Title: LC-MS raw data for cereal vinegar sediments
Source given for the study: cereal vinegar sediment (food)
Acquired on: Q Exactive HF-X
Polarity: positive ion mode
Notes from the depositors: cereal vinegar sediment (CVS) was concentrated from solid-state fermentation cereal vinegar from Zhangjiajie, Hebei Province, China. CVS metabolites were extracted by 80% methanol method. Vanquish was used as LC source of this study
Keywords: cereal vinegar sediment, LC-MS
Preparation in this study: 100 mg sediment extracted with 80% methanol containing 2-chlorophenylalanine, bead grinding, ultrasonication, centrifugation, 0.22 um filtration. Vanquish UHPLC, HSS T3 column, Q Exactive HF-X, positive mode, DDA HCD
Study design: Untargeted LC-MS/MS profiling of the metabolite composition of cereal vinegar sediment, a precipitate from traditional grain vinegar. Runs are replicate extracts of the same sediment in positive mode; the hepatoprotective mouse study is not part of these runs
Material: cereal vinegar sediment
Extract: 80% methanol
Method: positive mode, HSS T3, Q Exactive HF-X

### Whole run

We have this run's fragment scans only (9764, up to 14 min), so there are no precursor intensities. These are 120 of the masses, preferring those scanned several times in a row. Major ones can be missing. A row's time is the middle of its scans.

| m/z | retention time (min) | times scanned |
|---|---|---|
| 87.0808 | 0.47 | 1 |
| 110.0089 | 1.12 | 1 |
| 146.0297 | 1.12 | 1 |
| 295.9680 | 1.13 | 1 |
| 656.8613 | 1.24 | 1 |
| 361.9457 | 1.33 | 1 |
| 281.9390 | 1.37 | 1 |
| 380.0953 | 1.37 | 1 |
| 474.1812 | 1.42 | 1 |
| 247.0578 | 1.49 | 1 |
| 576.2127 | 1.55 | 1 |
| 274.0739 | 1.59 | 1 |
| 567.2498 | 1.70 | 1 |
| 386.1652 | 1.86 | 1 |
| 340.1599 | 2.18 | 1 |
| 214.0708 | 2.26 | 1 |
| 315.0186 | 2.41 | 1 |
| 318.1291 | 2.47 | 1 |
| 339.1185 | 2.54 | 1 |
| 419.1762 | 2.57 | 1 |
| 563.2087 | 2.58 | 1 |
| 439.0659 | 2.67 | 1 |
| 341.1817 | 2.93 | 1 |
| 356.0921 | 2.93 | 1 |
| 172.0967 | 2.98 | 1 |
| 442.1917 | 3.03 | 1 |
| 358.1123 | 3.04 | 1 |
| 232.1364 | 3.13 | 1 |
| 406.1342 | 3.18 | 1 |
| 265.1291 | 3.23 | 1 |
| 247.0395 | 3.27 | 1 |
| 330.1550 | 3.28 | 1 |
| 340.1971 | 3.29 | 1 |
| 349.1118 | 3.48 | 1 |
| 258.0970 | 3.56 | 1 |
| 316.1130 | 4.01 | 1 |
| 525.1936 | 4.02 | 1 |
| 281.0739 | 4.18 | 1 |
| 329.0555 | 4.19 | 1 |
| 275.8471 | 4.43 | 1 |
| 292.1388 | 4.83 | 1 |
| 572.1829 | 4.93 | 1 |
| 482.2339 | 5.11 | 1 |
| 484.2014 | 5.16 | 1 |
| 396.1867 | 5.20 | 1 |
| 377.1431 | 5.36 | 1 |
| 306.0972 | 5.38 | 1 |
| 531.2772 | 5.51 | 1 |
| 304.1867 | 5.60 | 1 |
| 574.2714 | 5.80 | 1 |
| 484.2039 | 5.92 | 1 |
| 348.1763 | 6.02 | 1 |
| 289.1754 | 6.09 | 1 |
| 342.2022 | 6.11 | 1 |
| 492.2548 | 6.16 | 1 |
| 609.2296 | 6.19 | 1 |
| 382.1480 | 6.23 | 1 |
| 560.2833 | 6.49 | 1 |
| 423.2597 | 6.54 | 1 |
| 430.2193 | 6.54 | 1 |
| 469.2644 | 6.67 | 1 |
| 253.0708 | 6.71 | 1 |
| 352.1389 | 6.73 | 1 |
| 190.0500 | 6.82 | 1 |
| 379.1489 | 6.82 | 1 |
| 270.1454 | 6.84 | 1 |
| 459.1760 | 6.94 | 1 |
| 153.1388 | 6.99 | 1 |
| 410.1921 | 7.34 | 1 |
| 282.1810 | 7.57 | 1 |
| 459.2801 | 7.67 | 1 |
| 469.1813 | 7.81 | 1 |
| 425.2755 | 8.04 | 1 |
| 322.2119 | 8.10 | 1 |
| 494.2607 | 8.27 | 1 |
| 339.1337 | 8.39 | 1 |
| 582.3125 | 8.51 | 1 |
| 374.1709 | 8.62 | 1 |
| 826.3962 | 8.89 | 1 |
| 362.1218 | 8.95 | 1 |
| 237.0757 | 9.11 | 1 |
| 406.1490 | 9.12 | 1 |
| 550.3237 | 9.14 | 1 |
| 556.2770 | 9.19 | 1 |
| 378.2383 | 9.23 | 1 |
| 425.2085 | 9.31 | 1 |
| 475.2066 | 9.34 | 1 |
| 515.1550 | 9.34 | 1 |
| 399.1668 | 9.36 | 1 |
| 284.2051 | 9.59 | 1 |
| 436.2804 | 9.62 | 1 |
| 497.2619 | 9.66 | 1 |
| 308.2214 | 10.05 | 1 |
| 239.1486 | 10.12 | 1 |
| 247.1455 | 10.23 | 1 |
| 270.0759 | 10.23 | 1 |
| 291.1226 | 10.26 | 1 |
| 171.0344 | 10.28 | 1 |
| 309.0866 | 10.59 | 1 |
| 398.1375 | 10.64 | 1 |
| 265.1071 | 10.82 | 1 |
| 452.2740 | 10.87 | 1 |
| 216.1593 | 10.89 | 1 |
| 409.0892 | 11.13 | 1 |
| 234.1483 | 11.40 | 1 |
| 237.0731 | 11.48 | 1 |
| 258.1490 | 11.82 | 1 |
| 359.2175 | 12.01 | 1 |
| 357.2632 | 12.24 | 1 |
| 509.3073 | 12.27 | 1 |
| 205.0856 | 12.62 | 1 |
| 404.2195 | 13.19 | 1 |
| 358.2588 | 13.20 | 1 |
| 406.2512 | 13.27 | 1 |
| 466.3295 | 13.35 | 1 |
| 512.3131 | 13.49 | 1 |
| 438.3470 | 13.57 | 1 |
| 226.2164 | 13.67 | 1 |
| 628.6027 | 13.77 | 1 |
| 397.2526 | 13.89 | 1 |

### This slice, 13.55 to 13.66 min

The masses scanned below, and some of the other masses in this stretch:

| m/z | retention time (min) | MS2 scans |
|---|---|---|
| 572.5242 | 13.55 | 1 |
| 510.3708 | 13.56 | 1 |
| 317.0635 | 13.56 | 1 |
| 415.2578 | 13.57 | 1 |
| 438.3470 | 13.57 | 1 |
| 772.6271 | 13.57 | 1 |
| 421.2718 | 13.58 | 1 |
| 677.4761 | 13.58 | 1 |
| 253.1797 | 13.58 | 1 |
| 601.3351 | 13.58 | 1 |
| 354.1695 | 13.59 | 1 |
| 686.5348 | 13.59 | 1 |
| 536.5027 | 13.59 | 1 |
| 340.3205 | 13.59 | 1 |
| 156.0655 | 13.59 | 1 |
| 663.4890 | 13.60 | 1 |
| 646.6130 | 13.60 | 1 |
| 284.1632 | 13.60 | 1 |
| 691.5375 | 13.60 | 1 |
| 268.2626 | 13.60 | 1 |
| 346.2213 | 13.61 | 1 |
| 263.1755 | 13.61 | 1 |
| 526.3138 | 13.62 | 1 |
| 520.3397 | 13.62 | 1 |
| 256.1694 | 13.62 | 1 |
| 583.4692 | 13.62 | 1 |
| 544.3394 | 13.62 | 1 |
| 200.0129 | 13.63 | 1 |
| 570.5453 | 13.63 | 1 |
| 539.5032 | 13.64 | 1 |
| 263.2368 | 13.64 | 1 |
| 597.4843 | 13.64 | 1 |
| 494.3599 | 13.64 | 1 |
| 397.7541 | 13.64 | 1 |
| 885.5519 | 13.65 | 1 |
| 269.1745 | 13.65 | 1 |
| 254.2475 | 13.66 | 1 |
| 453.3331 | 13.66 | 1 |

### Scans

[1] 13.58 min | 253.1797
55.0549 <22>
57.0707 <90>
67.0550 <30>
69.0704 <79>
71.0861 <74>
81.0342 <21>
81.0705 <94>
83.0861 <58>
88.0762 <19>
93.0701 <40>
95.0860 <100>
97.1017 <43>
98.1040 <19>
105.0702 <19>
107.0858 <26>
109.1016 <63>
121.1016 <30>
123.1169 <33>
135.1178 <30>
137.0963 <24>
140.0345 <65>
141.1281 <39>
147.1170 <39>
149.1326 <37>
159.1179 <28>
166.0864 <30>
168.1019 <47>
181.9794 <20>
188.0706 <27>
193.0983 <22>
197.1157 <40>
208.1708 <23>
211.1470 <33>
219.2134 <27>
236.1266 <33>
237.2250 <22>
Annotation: Composition C15H25O3+; not identified further. Estimated probability 0.99.
Assigned peaks:
- 55.0549 C4H7+ (loss of C11H18O3)
- 57.0707 C4H9+ (loss of C11H16O3)
- 67.0550 C5H7+ (loss of C10H18O3)
- 69.0704 C5H9+ (loss of C10H16O3)
- 71.0861 C5H11+ (loss of C10H14O3)
- 81.0342 C5H5O+ (loss of C10H20O2)
- 81.0705 C6H9+ (loss of C9H16O3)
- 83.0861 C6H11+ (loss of C9H14O3)
- 93.0701 C7H9+ (loss of C8H16O3)
- 95.0860 C7H11+ (loss of C8H14O3)
- 97.1017 C7H13+ (loss of C8H12O3)
- 105.0702 C8H9+ (loss of C7H16O3)
- 107.0858 C8H11+ (loss of C7H14O3)
- 109.1016 C8H13+ (loss of C7H12O3)
- 121.1016 C9H13+ (loss of C6H12O3)
- 123.1169 C9H15+ (loss of C6H10O3)
- 135.1178 C10H15+ (loss of C5H10O3)
- 137.0963 C9H13O+ (loss of C6H12O2)
- 141.1281 C9H17O+ (loss of C6H8O2)
- 147.1170 C11H15+ (loss of C4H10O3)
- 149.1326 C11H17+ (loss of C4H8O3)
- 159.1179 C12H15+

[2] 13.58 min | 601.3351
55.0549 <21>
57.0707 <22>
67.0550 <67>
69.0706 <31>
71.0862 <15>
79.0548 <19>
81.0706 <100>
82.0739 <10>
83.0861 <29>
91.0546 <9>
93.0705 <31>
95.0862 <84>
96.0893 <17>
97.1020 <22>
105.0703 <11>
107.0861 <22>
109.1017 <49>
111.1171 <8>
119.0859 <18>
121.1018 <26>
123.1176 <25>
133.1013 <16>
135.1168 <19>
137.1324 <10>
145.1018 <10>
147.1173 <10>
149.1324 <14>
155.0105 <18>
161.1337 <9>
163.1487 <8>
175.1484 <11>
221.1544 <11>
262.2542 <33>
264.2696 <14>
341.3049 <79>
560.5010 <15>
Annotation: Probably LPI 18:0, C27H53O12P, as [M+H]+. Estimated probability 0.88.
Assigned peaks:
- 55.0549 C4H7+
- 57.0707 C4H9+
- 67.0550 C5H7+
- 69.0706 C5H9+
- 71.0862 C5H11+
- 79.0548 C6H7+
- 81.0706 C6H9+
- 83.0861 C6H11+
- 91.0546 C7H7+
- 93.0705 C7H9+
- 95.0862 C7H11+
- 97.1020 C7H13+
- 105.0703 C8H9+
- 107.0861 C8H11+
- 109.1017 C8H13+
- 111.1171 C8H15+
- 119.0859 C9H11+
- 121.1018 C9H13+
- 123.1176 C9H15+
- 133.1013 C10H13+
- 135.1168 C10H15+
- 137.1324 C10H17+
- 145.1018 C11H13+
- 147.1173 C11H15+
- 149.1324 C11H17+
- 155.0105 C3H8O5P+
- 161.1337 C12H17+
- 163.1487 C12H19+
- 175.1484 C13H19+
- 221.1544 C14H21O2+

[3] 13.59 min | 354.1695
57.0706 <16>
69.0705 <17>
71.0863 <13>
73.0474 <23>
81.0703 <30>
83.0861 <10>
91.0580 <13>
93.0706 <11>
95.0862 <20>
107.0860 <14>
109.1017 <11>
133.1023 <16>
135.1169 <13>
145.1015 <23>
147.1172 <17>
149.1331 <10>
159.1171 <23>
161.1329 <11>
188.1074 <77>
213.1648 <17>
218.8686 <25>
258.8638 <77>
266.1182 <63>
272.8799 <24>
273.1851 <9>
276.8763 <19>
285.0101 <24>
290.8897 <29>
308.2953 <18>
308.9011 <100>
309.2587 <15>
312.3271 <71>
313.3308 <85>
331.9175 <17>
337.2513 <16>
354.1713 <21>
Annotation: Fragments with one fitting formula: 161.1329 C12H17+, 159.1171 C12H15+, 149.1331 C11H17+, 147.1172 C11H15+, 145.1015 C11H13+, 135.1169 C10H15+, 133.1023 C10H13+, 109.1017 C8H13+, 107.0860 C8H11+, 95.0862 C7H11+, 93.0706 C7H9+, 83.0861 C6H11+, 81.0703 C6H9+, 71.0863 C5H11+, 69.0705 C5H9+, 57.0706 C4H9+.

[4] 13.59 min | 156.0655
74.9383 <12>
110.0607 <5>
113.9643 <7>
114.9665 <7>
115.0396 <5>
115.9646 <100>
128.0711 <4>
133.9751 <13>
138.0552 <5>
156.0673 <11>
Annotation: Ion formula probably C7H10NO3+. The call may need more than this one scan. Some main peaks are unassigned, so the spectrum may be mixed.

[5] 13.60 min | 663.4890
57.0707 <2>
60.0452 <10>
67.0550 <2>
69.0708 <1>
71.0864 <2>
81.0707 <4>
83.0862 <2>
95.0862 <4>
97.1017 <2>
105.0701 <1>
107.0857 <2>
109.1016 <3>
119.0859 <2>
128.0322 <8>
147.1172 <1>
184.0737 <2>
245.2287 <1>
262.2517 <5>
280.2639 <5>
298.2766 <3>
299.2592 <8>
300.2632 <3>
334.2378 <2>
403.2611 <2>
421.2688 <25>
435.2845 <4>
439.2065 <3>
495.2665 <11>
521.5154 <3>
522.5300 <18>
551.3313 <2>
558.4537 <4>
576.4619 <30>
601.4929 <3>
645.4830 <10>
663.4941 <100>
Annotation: Neutral losses: H2O to 645.4830. Fragments with one fitting formula: 119.0859 C9H11+, 109.1016 C8H13+, 107.0857 C8H11+, 97.1017 C7H13+, 95.0862 C7H11+, 83.0862 C6H11+, 81.0707 C6H9+, 67.0550 C5H7+, 60.0452 C2H6NO+, 57.0707 C4H9+.

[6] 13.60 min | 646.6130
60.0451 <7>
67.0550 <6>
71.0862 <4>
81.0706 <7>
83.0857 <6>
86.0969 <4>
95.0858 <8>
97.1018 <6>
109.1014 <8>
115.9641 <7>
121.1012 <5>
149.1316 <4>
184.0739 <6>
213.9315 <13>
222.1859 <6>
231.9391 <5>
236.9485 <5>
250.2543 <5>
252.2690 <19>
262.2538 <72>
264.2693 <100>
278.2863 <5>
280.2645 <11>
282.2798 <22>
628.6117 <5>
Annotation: Cer 42:3;O2, C42H79NO3, [M+H]+; ceramide by its class-specific fragments. Sum composition; the individual chains are not resolved.
Assigned peaks:
- 60.0451 C2H6NO+
- 67.0550 C5H7+
- 71.0862 C5H11+
- 81.0706 C6H9+
- 83.0857 C6H11+
- 95.0858 C7H11+
- 97.1018 C7H13+
- 109.1014 C8H13+
- 121.1012 C9H13+
- 222.1859 C14H24NO+
- 250.2543 C17H32N+
- 252.2690 C17H34N+
- 262.2538 C18H32N+
- 264.2693 C18H34N+
- 278.2863 C19H36N+
- 280.2645 C18H34NO+
- 282.2798 C18H36NO+

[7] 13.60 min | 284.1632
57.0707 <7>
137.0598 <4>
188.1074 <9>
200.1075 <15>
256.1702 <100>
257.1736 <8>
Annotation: Composition C18H22NO2+; not identified further. Estimated probability 0.99.
Assigned peaks:
- 57.0707 C4H9+
- 137.0598 C8H9O2+ (loss of C10H13N)
- 188.1074 C12H14NO+ (loss of C6H8O)
- 200.1075 C13H14NO+ (loss of C5H8O)
- 256.1702 C17H22NO+ (loss of CO)

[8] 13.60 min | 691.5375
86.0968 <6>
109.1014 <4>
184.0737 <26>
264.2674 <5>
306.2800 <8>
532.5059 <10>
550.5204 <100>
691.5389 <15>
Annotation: Ion formula probably C37H76N2O7P+. Estimated probability 0.73.
Assigned peaks:
- 86.0968 C5H12N+
- 109.1014 C8H13+
- 184.0737 C5H15NO4P+
- 306.2800 C20H36NO+
- 550.5204 C35H68NO3+ (loss of C2H8NO4P)
- 691.5389 C37H76N2O7P+ (precursor)

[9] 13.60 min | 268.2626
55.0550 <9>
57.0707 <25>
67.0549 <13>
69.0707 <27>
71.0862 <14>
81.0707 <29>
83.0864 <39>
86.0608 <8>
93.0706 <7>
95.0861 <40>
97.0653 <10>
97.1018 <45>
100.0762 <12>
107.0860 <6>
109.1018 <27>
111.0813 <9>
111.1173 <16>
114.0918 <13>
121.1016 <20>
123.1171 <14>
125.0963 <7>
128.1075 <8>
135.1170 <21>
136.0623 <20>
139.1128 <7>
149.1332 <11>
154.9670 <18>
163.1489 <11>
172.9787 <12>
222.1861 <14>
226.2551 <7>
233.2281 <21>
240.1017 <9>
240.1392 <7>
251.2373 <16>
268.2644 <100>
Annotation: Composition C17H34NO+; not identified further. Estimated probability 0.98.
Assigned peaks:
- 55.0550 C4H7+
- 57.0707 C4H9+
- 67.0549 C5H7+
- 69.0707 C5H9+ (loss of C12H25NO)
- 71.0862 C5H11+ (loss of C12H23NO)
- 81.0707 C6H9+ (loss of C11H25NO)
- 83.0864 C6H11+ (loss of C11H23NO)
- 86.0608 C4H8NO+ (loss of C13H26)
- 93.0706 C7H9+
- 95.0861 C7H11+ (loss of C10H23NO)
- 97.0653 C6H9O+ (loss of C11H25N)
- 97.1018 C7H13+ (loss of C10H21NO)
- 100.0762 C5H10NO+ (loss of C12H24)
- 107.0860 C8H11+
- 109.1018 C8H13+ (loss of C9H21NO)
- 111.0813 C7H11O+ (loss of C10H23N)
- 111.1173 C8H15+ (loss of C9H19NO)
- 114.0918 C6H12NO+ (loss of C11H22)
- 121.1016 C9H13+
- 123.1171 C9H15+ (loss of C8H19NO)
- 125.0963 C8H13O+ (loss of C9H21N)
- 128.1075 C7H14NO+ (loss of C10H20)
- 135.1170 C10H15+
- 139.1128 C9H15O+ (loss of C8H19N)
- 233.2281 C17H29+ (loss of H2O + NH3)
- 251.2373 C17H31O+ (loss of NH3)
- 268.2644 C17H34NO+ (precursor)

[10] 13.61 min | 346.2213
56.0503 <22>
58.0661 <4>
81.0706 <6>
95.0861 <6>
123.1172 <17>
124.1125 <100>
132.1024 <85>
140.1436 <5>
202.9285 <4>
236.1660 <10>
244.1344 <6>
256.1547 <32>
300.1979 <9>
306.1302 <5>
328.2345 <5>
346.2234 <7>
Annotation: Formula candidates: C17H32NO6+ 0.45. Fragments with one fitting formula: 140.1436 C9H18N+, 132.1024 C6H14NO2+, 124.1125 C8H14N+, 123.1172 C9H15+, 95.0861 C7H11+, 81.0706 C6H9+, 56.0503 C3H6N+.

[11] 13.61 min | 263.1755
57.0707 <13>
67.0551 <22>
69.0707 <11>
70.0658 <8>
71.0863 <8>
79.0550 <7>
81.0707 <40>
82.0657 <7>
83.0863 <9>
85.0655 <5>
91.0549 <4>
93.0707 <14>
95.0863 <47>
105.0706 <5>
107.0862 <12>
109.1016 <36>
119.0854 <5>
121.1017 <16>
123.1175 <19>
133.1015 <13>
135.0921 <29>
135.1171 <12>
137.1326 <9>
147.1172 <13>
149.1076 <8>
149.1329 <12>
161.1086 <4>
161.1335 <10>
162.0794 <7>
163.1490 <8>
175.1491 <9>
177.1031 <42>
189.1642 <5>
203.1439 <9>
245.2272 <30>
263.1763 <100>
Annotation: Formula candidates: C15H23N2O2+ 0.54. Under C15H23N2O2+: fragment formulas: 203.1439 C14H19O+, 189.1642 C14H21+, 177.1031 C10H13N2O+, 175.1491 C13H19+, 163.1490 C12H19+, 161.1335 C12H17+, 161.1086 C10H13N2+, 149.1329 C11H17+, 149.1076 C9H13N2+, 147.1172 C11H15+, 137.1326 C10H17+, 135.1171 C10H15+, 135.0921 C8H11N2+, 133.1015 C10H13+, 123.1175 C9H15+, 121.1017 C9H13+, 119.0854 C9H11+, 109.1016 C8H13+, 107.0862 C8H11+, 105.0706 C8H9+, 95.0863 C7H11+, 93.0707 C7H9+, 91.0549 C7H7+, 85.0655 C5H9O+, 83.0863 C6H11+, 82.0657 C5H8N+, 81.0707 C6H9+, 79.0550 C6H7+, 71.0863 C5H11+, 70.0658 C4H8N+, 69.0707 C5H9+, 67.0551 C5H7+, 57.0707 C4H9+.

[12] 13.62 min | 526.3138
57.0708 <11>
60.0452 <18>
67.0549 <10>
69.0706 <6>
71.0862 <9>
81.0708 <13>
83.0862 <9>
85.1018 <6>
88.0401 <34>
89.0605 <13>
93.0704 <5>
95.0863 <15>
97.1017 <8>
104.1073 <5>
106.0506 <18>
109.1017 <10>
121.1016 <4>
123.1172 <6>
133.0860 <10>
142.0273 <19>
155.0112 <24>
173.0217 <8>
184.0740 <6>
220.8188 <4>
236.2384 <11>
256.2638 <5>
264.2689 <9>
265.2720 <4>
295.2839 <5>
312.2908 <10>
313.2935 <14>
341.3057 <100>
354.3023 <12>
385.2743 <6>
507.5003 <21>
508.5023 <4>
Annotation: Probably LPS 18:0, C24H48NO9P, as [M+H]+. Estimated probability 0.75.
Assigned peaks:
- 57.0708 C4H9+
- 60.0452 C2H6NO+
- 67.0549 C5H7+
- 69.0706 C5H9+
- 71.0862 C5H11+
- 81.0708 C6H9+
- 83.0862 C6H11+
- 85.1018 C6H13+
- 88.0401 C3H6NO2+
- 89.0605 C4H9O2+
- 93.0704 C7H9+
- 95.0863 C7H11+
- 97.1017 C7H13+
- 104.1073 C5H14NO+
- 106.0506 C3H8NO3+
- 109.1017 C8H13+
- 121.1016 C9H13+
- 123.1172 C9H15+
- 133.0860 C6H13O3+
- 142.0273 C2H9NO4P+
- 155.0112 C3H8O5P+
- 173.0217 C3H10O6P+
- 184.0740 C5H15NO4P+
- 236.2384 C16H30N+
- 256.2638 C16H34NO+
- 264.2689 C18H34N+
- 312.2908 C19H38NO2+
- 341.3057 C21H41O3+ (loss of C3H8NO6P)
- 354.3023 C21H40NO3+ (loss of C3H9O6P)
- 385.2743 C18H42O6P+ (loss of C6H7NO3)

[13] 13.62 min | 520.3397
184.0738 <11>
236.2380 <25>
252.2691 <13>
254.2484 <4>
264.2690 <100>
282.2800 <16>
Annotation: Formula candidates: C26H51NO7P+ 0.81. If right, neutral C26H50NO7P, [M+H]+. Under C26H51NO7P+: assigned product ions: 282.2800 C18H36NO+, 264.2690 C18H34N+, 254.2484 C16H32NO+, 252.2691 C17H34N+, 236.2380 C16H30N+, 184.0738 C5H15NO4P+.

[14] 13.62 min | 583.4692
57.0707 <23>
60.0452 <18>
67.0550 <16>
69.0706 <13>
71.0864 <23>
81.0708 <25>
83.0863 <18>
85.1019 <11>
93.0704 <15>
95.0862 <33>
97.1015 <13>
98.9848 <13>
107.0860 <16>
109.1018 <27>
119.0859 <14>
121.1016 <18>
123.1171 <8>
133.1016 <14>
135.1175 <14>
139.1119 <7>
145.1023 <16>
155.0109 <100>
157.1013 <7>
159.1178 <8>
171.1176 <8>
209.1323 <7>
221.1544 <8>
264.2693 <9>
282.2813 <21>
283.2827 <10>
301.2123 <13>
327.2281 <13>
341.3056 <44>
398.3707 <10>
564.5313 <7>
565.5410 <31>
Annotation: Ion formula probably C36H64NaO4+. Estimated probability 0.56.
Assigned peaks:
- 57.0707 C4H9+
- 67.0550 C5H7+
- 69.0706 C5H9+
- 71.0864 C5H11+
- 81.0708 C6H9+
- 83.0863 C6H11+
- 85.1019 C6H13+
- 93.0704 C7H9+
- 95.0862 C7H11+
- 97.1015 C7H13+
- 107.0860 C8H11+
- 109.1018 C8H13+
- 119.0859 C9H11+
- 121.1016 C9H13+
- 123.1171 C9H15+
- 133.1016 C10H13+
- 135.1175 C10H15+
- 139.1119 C9H15O+
- 145.1023 C11H13+
- 157.1013 C12H13+
- 159.1178 C12H15+
- 171.1176 C13H15+
- 221.1544 C14H21O2+
- 341.3056 C21H41O3+

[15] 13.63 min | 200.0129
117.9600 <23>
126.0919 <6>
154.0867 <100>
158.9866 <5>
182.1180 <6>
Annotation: No confident match or formula.

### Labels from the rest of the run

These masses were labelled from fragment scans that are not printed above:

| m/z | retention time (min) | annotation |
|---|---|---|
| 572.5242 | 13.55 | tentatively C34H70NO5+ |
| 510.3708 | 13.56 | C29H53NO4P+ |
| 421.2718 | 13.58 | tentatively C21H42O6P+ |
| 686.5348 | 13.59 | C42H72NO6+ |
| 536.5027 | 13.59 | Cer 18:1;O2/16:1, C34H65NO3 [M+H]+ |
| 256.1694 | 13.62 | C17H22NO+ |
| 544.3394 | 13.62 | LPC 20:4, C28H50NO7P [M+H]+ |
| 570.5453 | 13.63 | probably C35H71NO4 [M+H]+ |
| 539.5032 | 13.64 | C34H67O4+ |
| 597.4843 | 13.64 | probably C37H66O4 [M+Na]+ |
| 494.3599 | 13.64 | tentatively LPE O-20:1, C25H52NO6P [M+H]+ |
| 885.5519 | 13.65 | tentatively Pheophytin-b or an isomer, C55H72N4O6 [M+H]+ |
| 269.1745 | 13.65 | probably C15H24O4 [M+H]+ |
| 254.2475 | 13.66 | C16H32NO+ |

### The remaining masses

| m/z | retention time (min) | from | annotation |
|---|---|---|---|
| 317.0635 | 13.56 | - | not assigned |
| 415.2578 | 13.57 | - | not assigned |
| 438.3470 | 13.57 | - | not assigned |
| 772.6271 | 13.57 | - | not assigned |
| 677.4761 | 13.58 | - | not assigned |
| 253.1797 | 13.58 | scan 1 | C15H25O3+ |
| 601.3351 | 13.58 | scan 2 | likely LPI 18:0, C27H53O12P [M+H]+ |
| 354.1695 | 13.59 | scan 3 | not assigned |
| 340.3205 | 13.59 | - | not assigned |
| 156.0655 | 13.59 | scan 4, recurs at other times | tentatively C7H10NO3+ (the spectrum may be mixed) (perhaps background, or a peak's tail) |
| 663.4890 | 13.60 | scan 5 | not assigned |
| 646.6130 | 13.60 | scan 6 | Cer 42:3;O2, C42H79NO3 [M+H]+ |
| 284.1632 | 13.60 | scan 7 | C18H22NO2+ |
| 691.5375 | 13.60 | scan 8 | tentatively C37H76N2O7P+ |
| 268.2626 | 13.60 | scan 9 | C17H34NO+ |
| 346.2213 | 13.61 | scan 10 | not assigned |
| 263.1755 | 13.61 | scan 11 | not assigned |
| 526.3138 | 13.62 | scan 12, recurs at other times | likely LPS 18:0, C24H48NO9P [M+H]+ (perhaps background, or a peak's tail) |
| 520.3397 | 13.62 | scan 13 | not assigned |
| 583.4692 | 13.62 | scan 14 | tentatively C36H64NaO4+ |
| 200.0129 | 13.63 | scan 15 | not assigned |
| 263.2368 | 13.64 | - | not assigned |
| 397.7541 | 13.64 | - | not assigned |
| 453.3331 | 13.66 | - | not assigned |